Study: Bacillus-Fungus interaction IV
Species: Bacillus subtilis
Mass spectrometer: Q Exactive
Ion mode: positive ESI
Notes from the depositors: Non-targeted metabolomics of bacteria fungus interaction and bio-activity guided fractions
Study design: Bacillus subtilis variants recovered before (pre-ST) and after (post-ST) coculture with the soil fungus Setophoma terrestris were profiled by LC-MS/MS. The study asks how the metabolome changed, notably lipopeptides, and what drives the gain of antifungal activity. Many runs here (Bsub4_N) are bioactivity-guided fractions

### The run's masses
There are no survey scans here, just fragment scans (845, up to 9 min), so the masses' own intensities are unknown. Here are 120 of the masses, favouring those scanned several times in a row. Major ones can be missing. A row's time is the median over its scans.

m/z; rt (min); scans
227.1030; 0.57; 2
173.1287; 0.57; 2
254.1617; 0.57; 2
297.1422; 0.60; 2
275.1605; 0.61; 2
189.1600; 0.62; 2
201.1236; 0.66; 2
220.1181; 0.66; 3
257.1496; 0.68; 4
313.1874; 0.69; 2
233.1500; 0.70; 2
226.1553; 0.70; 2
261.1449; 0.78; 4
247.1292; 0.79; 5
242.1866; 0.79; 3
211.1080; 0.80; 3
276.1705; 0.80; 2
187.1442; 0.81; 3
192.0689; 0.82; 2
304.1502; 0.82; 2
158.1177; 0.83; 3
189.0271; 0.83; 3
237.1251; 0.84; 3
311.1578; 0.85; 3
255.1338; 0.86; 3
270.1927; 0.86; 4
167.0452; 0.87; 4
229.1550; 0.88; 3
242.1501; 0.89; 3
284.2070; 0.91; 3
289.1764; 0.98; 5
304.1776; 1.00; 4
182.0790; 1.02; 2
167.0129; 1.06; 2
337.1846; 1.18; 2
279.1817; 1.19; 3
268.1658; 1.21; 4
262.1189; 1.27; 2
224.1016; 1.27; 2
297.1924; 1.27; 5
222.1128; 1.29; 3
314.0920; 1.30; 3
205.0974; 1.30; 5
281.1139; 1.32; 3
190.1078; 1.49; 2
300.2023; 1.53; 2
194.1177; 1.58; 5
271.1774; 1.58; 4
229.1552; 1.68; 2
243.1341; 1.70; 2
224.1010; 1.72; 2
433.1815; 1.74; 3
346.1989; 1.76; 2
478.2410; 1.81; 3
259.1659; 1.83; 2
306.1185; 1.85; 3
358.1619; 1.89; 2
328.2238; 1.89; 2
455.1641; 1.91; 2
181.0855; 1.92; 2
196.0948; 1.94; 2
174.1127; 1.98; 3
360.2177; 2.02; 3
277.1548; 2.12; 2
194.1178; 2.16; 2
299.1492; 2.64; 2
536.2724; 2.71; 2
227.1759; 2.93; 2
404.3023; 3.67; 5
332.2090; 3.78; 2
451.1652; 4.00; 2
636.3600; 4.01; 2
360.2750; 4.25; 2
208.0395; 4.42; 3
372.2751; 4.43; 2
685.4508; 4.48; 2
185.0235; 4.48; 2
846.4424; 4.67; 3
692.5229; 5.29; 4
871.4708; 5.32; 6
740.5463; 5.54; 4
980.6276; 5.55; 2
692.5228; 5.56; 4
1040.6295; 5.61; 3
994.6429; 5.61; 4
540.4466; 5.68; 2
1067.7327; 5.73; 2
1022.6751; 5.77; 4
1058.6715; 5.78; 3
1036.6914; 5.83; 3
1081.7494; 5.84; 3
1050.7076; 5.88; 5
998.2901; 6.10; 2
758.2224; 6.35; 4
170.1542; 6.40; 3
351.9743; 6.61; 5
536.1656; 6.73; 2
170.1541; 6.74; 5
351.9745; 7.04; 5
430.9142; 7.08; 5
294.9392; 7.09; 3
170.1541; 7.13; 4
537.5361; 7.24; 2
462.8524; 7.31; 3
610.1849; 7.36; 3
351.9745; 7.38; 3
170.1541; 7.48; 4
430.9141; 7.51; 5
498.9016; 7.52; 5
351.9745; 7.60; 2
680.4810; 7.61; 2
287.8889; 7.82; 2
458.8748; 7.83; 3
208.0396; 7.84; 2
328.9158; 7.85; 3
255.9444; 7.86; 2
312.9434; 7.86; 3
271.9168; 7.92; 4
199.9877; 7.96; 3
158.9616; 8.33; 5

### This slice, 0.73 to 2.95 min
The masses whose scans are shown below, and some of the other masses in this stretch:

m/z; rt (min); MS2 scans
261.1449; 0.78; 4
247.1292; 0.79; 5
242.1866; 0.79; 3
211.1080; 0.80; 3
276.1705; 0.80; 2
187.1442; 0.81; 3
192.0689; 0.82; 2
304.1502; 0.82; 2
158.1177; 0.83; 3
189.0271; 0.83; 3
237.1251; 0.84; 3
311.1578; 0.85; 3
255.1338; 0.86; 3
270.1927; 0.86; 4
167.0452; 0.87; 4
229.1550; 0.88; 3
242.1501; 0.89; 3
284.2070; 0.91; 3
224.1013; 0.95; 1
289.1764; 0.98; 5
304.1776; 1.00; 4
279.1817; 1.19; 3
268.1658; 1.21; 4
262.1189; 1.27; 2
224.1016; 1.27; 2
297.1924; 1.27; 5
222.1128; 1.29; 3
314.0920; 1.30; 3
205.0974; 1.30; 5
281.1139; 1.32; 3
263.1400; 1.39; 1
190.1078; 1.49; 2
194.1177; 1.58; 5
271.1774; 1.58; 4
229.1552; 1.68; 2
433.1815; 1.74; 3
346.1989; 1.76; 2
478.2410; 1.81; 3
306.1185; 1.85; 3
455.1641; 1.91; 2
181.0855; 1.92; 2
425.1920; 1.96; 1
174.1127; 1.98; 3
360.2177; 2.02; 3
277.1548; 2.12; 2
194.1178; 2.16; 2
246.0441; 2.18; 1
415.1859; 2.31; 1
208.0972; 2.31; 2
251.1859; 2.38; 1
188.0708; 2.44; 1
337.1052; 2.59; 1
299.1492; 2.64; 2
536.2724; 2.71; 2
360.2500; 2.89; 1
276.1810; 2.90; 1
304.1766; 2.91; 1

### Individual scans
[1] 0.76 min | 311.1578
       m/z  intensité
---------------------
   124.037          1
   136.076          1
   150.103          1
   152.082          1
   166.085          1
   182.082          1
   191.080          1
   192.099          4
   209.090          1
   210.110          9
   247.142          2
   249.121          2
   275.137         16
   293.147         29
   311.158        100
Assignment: Tentative composition C13H24N2NaO5+.
Assigned peaks: m/z 311.158 precursor; m/z 293.147 C13H22N2NaO4+; m/z 249.121 C11H18N2NaO3+; m/z 247.142 C12H20N2NaO2+; m/z 210.110 C9H17NNaO3+; m/z 209.090 C8H14N2NaO3+; m/z 192.099 C9H15NNaO2+; m/z 124.037 C4H7NNaO2+

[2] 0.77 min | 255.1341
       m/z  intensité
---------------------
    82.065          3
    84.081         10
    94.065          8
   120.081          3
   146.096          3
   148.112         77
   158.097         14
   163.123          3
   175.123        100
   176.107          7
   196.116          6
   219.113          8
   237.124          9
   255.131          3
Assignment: [M+H]+ of C12H18N2O4, probably pyrraline, NC(CCCCn1c(C=O)ccc1CO)C(=O)O. Likely class: Carboxylic acids and derivatives.
Candidates for C12H18N2O4 [M+H]+, with the chance of each: pyrraline, NC(CCCCn1c(C=O)ccc1CO)C(=O)O, p=0.70; NC(CCCCc1cc(CO)[nH]c1C=O)C(=O)O, p=0.04; not listed, p=0.26
Assigned peaks: m/z 237.124 C12H17N2O3+; m/z 219.113 C12H15N2O2+; m/z 176.107 C11H14NO+; m/z 175.123 C11H15N2+; m/z 158.097 C11H12N+; m/z 148.112 C10H14N+; m/z 94.065 C6H8N+; m/z 84.081 C5H10N+

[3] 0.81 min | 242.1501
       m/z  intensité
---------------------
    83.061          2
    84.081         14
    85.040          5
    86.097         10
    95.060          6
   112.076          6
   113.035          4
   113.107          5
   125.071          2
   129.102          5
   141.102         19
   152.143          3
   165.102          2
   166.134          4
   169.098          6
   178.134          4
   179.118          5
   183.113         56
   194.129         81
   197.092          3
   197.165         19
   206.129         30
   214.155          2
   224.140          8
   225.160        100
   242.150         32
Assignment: Likely formula C11H19N3O3 ([M+H]+, ion C11H20N3O3+).
Assigned peaks: m/z 242.150 precursor; m/z 224.140 C11H18N3O2+; m/z 206.129 C11H16N3O+; m/z 194.129 C10H16N3O+; m/z 183.113 C9H15N2O2+; m/z 179.118 C10H15N2O+; m/z 169.098 C8H13N2O2+; m/z 166.134 C9H16N3+; m/z 141.102 C7H13N2O+; m/z 129.102 C6H13N2O+; m/z 113.107 C6H13N2+; m/z 112.076 C6H10NO+; m/z 95.060 C5H7N2+; m/z 86.097 C5H12N+; m/z 85.040 C3H5N2O+; m/z 84.081 C5H10N+

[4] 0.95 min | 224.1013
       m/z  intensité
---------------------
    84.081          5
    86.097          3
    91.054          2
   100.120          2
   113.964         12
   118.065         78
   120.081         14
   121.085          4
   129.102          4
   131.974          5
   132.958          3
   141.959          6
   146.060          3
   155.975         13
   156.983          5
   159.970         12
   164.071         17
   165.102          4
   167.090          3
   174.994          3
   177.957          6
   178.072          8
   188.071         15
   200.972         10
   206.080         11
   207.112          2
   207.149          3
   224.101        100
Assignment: Low-mass fragments fit 120.081 C8H10N+, 118.065 C8H8N+, 84.081 C5H10N+. No formula scored well. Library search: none.

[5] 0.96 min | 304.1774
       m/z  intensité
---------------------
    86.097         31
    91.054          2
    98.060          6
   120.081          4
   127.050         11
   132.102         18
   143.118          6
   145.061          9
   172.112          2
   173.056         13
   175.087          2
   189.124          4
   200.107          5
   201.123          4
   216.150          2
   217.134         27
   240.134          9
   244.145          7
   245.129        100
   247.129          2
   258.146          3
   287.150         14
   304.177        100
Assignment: [M+H]+ of C15H21N5O2; probably N=C(N)NCCCC1NC(=O)C(Cc2ccccc2)NC1=O or a near isomer. Likely class: Carboxylic acids and derivatives.
Assigned peaks: m/z 304.177 precursor; m/z 287.150 C15H19N4O2+; m/z 245.129 C14H17N2O2+; m/z 244.145 C14H18N3O+; m/z 217.134 C13H17N2O+; m/z 200.107 C13H14NO+; m/z 143.118 C7H15N2O+; m/z 132.102 C6H14NO2+; m/z 127.050 C5H7N2O2+; m/z 98.060 C5H8NO+; m/z 86.097 C5H12N+

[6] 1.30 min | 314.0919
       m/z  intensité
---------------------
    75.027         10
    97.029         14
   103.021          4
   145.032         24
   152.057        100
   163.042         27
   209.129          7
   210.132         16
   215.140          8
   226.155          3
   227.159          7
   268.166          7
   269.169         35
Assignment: Likely formula C11H15N5O4S ([M+H]+, ion C11H16N5O4S+). Likely class: 5'-deoxyribonucleosides.
Candidates for C11H15N5O4S [M+H]+, with the chance of each: CSCC1OC(n2cnc3c(=O)[nH]c(N)nc32)C(O)C1O, p=0.48; CSCC1OC(n2c(=O)[nH]c3c(N)ncnc32)C(O)C1O, p=0.06; not listed, p=0.46
Assigned peaks: m/z 163.042 C6H11O3S+; m/z 152.057 C5H6N5O+; m/z 145.032 C6H9O2S+; m/z 97.029 C5H5O2+; m/z 75.027 C3H7S+

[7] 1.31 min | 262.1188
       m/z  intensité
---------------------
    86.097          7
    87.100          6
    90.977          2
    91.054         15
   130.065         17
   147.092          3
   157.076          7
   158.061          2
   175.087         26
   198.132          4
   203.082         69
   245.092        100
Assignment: Level 3: related to the [M+H]+ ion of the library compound, O=C(O)CNCc1c[nH]c2ccccc12, with +C2H3NO (+57.0215 Da). Formula C13H15N3O3, [M+H]+. Treat the relationship as a lead only.
Assigned peaks: m/z 245.092 C13H13N2O3+; m/z 203.082 C11H11N2O2+; m/z 175.087 C10H11N2O+; m/z 130.065 C9H8N+

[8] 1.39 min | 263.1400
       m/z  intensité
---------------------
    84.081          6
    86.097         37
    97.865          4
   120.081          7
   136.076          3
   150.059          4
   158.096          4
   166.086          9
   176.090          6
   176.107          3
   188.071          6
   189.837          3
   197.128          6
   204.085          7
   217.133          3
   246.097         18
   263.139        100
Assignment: Composition C14H19N2O3+; not identified further. May be an in-source fragment.
Assigned peaks: m/z 263.139 precursor; m/z 217.133 C13H17N2O+; m/z 197.128 C10H17N2O2+; m/z 188.071 C11H10NO2+; m/z 176.107 C11H14NO+; m/z 166.086 C9H12NO2+; m/z 158.096 C11H12N+; m/z 136.076 C8H10NO+; m/z 120.081 C8H10N+; m/z 86.097 C5H12N+; m/z 84.081 C5H10N+

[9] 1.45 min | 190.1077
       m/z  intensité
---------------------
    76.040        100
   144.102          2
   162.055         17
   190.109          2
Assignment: Composition C8H16NO4+; not identified further. Likely class: Carboxylic acids and derivatives.
Assigned peaks: m/z 190.109 precursor; m/z 76.040 C2H6NO2+

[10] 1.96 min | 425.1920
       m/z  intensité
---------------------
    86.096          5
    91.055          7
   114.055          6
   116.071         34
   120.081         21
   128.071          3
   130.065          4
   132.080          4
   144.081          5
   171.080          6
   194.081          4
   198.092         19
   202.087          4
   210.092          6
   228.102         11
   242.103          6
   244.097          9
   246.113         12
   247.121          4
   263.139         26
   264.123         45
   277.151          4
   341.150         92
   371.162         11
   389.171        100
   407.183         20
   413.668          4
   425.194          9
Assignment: Likely formula C20H28N2O8 ([M+H]+, ion C20H29N2O8+). Likely class: Carboxylic acids and derivatives.
Candidates for C20H28N2O8 [M+H]+, with the chance of each: O=C(CNC(Cc1ccccc1)C(=O)N1CCCC1C(=O)O)C(O)C(O)C(O)CO (in silico), p=0.13; O=C(O)C1CCCN1C(=O)C(Cc1ccccc1)NCC1(O)OC(CO)C(O)C1O (in silico), p=0.04; not listed, p=0.83
Assigned peaks: m/z 425.194 precursor; m/z 407.183 C20H27N2O7+; m/z 389.171 C20H25N2O6+; m/z 371.162 C20H23N2O5+; m/z 341.150 C19H21N2O4+; m/z 264.123 C14H18NO4+; m/z 263.139 C14H19N2O3+; m/z 246.113 C14H16NO3+; m/z 244.097 C14H14NO3+; m/z 242.103 C11H16NO5+; m/z 228.102 C14H14NO2+; m/z 210.092 C14H12NO+; m/z 198.092 C13H12NO+; m/z 194.081 C10H12NO3+; m/z 171.080 C12H11O+; m/z 144.081 C10H10N+; m/z 120.081 C8H10N+; m/z 116.071 C5H10NO2+; m/z 114.055 C5H8NO2+; m/z 91.055 C7H7+; m/z 86.096 C5H12N+

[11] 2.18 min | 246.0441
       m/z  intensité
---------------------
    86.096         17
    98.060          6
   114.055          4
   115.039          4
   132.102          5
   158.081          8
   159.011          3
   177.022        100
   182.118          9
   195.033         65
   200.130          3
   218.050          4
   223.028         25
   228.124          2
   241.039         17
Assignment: Likely calcium adduct ion: CaC11H12NO3+.

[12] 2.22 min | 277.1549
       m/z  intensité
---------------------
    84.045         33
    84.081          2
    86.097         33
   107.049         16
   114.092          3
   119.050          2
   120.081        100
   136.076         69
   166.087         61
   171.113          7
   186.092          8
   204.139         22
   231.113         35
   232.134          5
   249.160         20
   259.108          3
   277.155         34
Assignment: Composition C15H21N2O3+; not identified further. Likely class: Carboxylic acids and derivatives.
Candidates, with the chance of each: Cyclo(Tyr-Leu), CC(C)CC1NC(=O)C(Cc2ccc(O)cc2)NC1=O as [M+H]+, p=0.22; CCC(C)C1NC(=O)C(Cc2ccc(O)cc2)NC1=O as [M+H]+, p=0.21; H-Leu-Tyr-OH, CC(C)CC(N)C(=O)NC(Cc1ccc(O)cc1)C(=O)O as [M+H-H2O]+, p=0.03; not listed, p=0.54
Assigned peaks: m/z 277.155 precursor; m/z 249.160 C14H21N2O2+; m/z 232.134 C14H18NO2+; m/z 231.113 C13H15N2O2+; m/z 204.139 C13H18NO+; m/z 186.092 C12H12NO+; m/z 171.113 C8H15N2O2+; m/z 166.087 C9H12NO2+; m/z 136.076 C8H10NO+; m/z 120.081 C8H10N+; m/z 107.049 C7H7O+; m/z 86.097 C5H12N+; m/z 84.045 C4H6NO+

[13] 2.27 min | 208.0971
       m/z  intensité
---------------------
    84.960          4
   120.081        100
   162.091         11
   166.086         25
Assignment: Neutral formula C11H13NO3 ([M+H]+); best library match N-acetylphenylalanine, SMILES CC(=O)NC(Cc1ccccc1)C(=O)O. Regioisomers cannot be ruled out by MS2. Belongs to Organic acids and derivatives / Carboxylic acids and derivatives.
Assigned peaks: m/z 166.086 C9H12NO2+; m/z 162.091 C10H12NO+; m/z 120.081 C8H10N+ phenylalanine immonium

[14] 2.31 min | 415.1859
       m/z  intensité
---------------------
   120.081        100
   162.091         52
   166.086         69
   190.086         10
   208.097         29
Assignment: Appears at about the same time as scan 13, and together they fit one molecule, C11H13NO3, as [M+H]+ there and [2M+H]+ here. So this ion is probably C22H27N2O6+.
Assigned peaks: m/z 208.097 C11H14NO3+; m/z 190.086 C11H12NO2+; m/z 166.086 C9H12NO2+; m/z 162.091 C10H12NO+; m/z 120.081 C8H10N+

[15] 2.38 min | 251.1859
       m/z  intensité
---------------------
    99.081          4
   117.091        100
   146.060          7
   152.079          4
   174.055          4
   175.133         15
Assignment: Likely formula C12H26O5 ([M+H]+, ion C12H27O5+). Likely class: Organooxygen compounds.
Candidates for C12H26O5 [M+H]+, with the chance of each: CC(O)COCC(C)OC(C)COCC(C)O, p=0.29; Tetrapropylene glycol, CC(O)COC(C)COC(C)COC(C)CO, p=0.18; CC(O)COC(C)COCC(C)OCC(C)O, p=0.17; 1-[2-[2-(2-hydroxypropoxy)propoxy]propoxy]propan-2-ol, CC(O)COCC(C)OCC(C)OCC(C)O, p=0.09; 3-[3-[3-(3-hydroxypropoxy)propoxy]propoxy]propan-1-ol, OCCCOCCCOCCCOCCCO, p=0.09; not listed, p=0.18
Assigned peaks: m/z 175.133 C9H19O3+; m/z 117.091 C6H13O2+; m/z 99.081 C6H11O+

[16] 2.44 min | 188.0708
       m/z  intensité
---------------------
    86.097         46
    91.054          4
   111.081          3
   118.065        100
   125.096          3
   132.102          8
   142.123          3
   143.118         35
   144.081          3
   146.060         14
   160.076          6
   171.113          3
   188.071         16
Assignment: Composition C11H10NO2+; not identified further.
Assigned peaks: m/z 188.071 precursor; m/z 160.076 C10H10NO+; m/z 146.060 C9H8NO+; m/z 118.065 C8H8N+; m/z 91.054 C7H7+

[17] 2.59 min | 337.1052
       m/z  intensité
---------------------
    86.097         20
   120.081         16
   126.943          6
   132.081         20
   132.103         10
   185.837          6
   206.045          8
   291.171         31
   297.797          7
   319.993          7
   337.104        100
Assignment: Low-mass fragments fit 132.103 C6H14NO2+, 132.081 C9H10N+, 120.081 C8H10N+, 86.097 C5H12N+. No formula scored well. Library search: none.

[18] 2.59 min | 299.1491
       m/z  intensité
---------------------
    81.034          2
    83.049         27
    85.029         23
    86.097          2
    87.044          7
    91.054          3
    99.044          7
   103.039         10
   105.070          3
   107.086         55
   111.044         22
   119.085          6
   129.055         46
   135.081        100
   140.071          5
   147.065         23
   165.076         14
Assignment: Likely formula C15H22O6 ([M+H]+, ion C15H23O6+).
Candidates for C15H22O6 [M+H]+, with the chance of each: Cc1ccc(C2OCC(O)C(C(O)C(O)CO)O2)cc1C, p=0.09; Cc1ccc(C2OC(CO)C(O)C(C(O)CO)O2)cc1C, p=0.08; Cc1ccc(C2OCC(O)C(C(O)C(O)CO)O2)c(C)c1, p=0.06; not listed, p=0.77
Assigned peaks: m/z 165.076 C6H13O5+; m/z 147.065 C6H11O4+; m/z 135.081 C9H11O+; m/z 129.055 C6H9O3+; m/z 119.085 C9H11+; m/z 111.044 C6H7O2+; m/z 107.086 C8H11+; m/z 103.039 C4H7O3+; m/z 99.044 C5H7O2+; m/z 87.044 C4H7O2+; m/z 85.029 C4H5O2+; m/z 83.049 C5H7O+

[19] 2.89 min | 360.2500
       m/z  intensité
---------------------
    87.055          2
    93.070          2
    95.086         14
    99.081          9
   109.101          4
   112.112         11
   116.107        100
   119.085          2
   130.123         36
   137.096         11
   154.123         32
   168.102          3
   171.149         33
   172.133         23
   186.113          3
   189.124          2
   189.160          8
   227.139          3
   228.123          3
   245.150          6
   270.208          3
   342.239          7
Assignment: Likely formula C17H33N3O5 ([M+H]+, ion C17H34N3O5+). Likely class: Carboxylic acids and derivatives.
Assigned peaks: m/z 342.239 C17H32N3O4+; m/z 245.150 C11H21N2O4+; m/z 189.160 C9H21N2O2+; m/z 172.133 C9H18NO2+; m/z 171.149 C9H19N2O+; m/z 154.123 C9H16NO+; m/z 137.096 C9H13O+; m/z 130.123 C7H16NO+; m/z 116.107 C6H14NO+; m/z 112.112 C7H14N+; m/z 109.101 C8H13+; m/z 99.081 C6H11O+; m/z 95.086 C7H11+

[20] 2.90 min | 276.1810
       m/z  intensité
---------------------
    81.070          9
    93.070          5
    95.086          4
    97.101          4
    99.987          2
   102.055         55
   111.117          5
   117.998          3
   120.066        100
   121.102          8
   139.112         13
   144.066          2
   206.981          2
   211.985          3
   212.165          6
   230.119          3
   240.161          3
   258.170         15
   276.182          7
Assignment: Likely formula C13H25NO5 ([M+H]+, ion C13H26NO5+). Likely class: Carboxylic acids and derivatives.
Assigned peaks: m/z 276.182 precursor; m/z 258.170 C13H24NO4+; m/z 212.165 C12H22NO2+; m/z 139.112 C9H15O+; m/z 121.102 C9H13+; m/z 120.066 C4H10NO3+; m/z 111.117 C8H15+; m/z 102.055 C4H8NO2+; m/z 95.086 C7H11+; m/z 93.070 C7H9+; m/z 81.070 C6H9+

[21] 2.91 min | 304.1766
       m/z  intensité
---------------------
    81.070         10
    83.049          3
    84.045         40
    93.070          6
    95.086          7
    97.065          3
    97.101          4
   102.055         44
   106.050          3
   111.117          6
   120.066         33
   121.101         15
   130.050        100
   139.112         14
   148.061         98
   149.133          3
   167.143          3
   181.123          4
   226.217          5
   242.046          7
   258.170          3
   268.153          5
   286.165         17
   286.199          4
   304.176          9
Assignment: Likely formula C14H25NO6 ([M+H]+, ion C14H26NO6+). Likely class: Carboxylic acids and derivatives.
Assigned peaks: m/z 304.176 precursor; m/z 286.165 C14H24NO5+; m/z 181.123 C11H17O2+; m/z 148.061 C5H10NO4+; m/z 139.112 C9H15O+; m/z 130.050 C5H8NO3+; m/z 121.101 C9H13+; m/z 120.066 C4H10NO3+; m/z 111.117 C8H15+; m/z 102.055 C4H8NO2+; m/z 97.101 C7H13+; m/z 95.086 C7H11+; m/z 93.070 C7H9+; m/z 84.045 C4H6NO+; m/z 81.070 C6H9+

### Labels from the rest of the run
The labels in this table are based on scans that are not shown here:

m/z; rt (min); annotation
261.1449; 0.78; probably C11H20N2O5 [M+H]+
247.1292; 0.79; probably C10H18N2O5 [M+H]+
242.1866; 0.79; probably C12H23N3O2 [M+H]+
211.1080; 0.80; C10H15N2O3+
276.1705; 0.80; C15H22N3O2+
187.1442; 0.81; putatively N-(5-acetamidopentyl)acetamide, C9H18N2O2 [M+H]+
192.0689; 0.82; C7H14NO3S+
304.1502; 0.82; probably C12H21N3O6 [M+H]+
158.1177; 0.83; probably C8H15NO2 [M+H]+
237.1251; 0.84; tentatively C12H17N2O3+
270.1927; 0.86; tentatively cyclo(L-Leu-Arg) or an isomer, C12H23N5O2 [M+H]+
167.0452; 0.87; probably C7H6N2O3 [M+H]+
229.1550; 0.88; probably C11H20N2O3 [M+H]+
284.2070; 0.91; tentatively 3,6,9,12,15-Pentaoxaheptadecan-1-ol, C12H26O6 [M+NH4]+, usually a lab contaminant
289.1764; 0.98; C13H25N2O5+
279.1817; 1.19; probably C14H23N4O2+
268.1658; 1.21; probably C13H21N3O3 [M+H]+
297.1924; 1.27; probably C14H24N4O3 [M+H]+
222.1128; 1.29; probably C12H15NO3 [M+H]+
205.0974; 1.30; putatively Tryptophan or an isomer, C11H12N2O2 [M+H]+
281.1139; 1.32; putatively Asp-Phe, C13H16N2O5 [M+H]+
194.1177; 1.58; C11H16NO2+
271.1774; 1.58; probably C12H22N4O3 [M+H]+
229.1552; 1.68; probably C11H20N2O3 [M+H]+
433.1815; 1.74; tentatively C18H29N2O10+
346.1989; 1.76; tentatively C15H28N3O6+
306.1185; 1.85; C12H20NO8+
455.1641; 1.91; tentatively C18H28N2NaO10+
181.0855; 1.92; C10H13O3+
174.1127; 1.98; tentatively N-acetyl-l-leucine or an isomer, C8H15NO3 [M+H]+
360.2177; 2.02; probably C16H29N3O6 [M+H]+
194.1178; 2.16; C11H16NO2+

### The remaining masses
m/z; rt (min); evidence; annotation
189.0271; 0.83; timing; probably [M+Na]+ of the molecule that gives 167.0452 (C7H6N2O3)
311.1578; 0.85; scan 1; tentatively C13H24N2NaO5+
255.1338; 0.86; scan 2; likely pyrraline, C12H18N2O4 [M+H]+
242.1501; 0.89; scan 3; probably C11H19N3O3 [M+H]+
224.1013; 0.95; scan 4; unknown
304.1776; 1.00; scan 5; likely N=C(N)NCCCC1NC(=O)C(Cc2ccccc2)NC1=O or an isomer, C15H21N5O2 [M+H]+
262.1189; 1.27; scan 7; probably C13H15N3O3 [M+H]+
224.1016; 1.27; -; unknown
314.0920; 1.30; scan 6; probably C11H15N5O4S [M+H]+
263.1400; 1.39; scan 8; probably C14H19N2O3+
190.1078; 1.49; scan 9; C8H16NO4+
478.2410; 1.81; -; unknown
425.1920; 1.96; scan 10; probably C20H28N2O8 [M+H]+
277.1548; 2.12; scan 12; C15H21N2O3+
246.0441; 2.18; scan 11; probably a calcium adduct ion
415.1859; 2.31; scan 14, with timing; probably [2M+H]+ of the molecule that gives 208.0972 (putatively N-acetylphenylalanine)
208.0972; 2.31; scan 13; putatively N-acetylphenylalanine, C11H13NO3 [M+H]+
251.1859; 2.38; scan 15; probably C12H26O5 [M+H]+
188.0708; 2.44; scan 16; C11H10NO2+
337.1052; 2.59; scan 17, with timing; probably [M+K]+ of the molecule that gives 299.1492 (C15H22O6)
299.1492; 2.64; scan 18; probably C15H22O6 [M+H]+
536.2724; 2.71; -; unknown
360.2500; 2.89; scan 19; probably C17H33N3O5 [M+H]+
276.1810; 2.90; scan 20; probably C13H25NO5 [M+H]+
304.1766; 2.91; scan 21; probably C14H25NO6 [M+H]+

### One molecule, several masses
- At 0.87 min, 2 masses probably come from one molecule, C7H6N2O3: 167.0452 [M+H]+ and 189.0271 [M+Na]+.
- At 2.31 min, 2 masses probably come from one molecule, putatively N-acetylphenylalanine (C11H13NO3): 208.0972 [M+H]+ and 415.1859 [2M+H]+.
- At 2.64 min, 2 masses probably come from one molecule, C15H22O6: 299.1492 [M+H]+ and 337.1052 [M+K]+.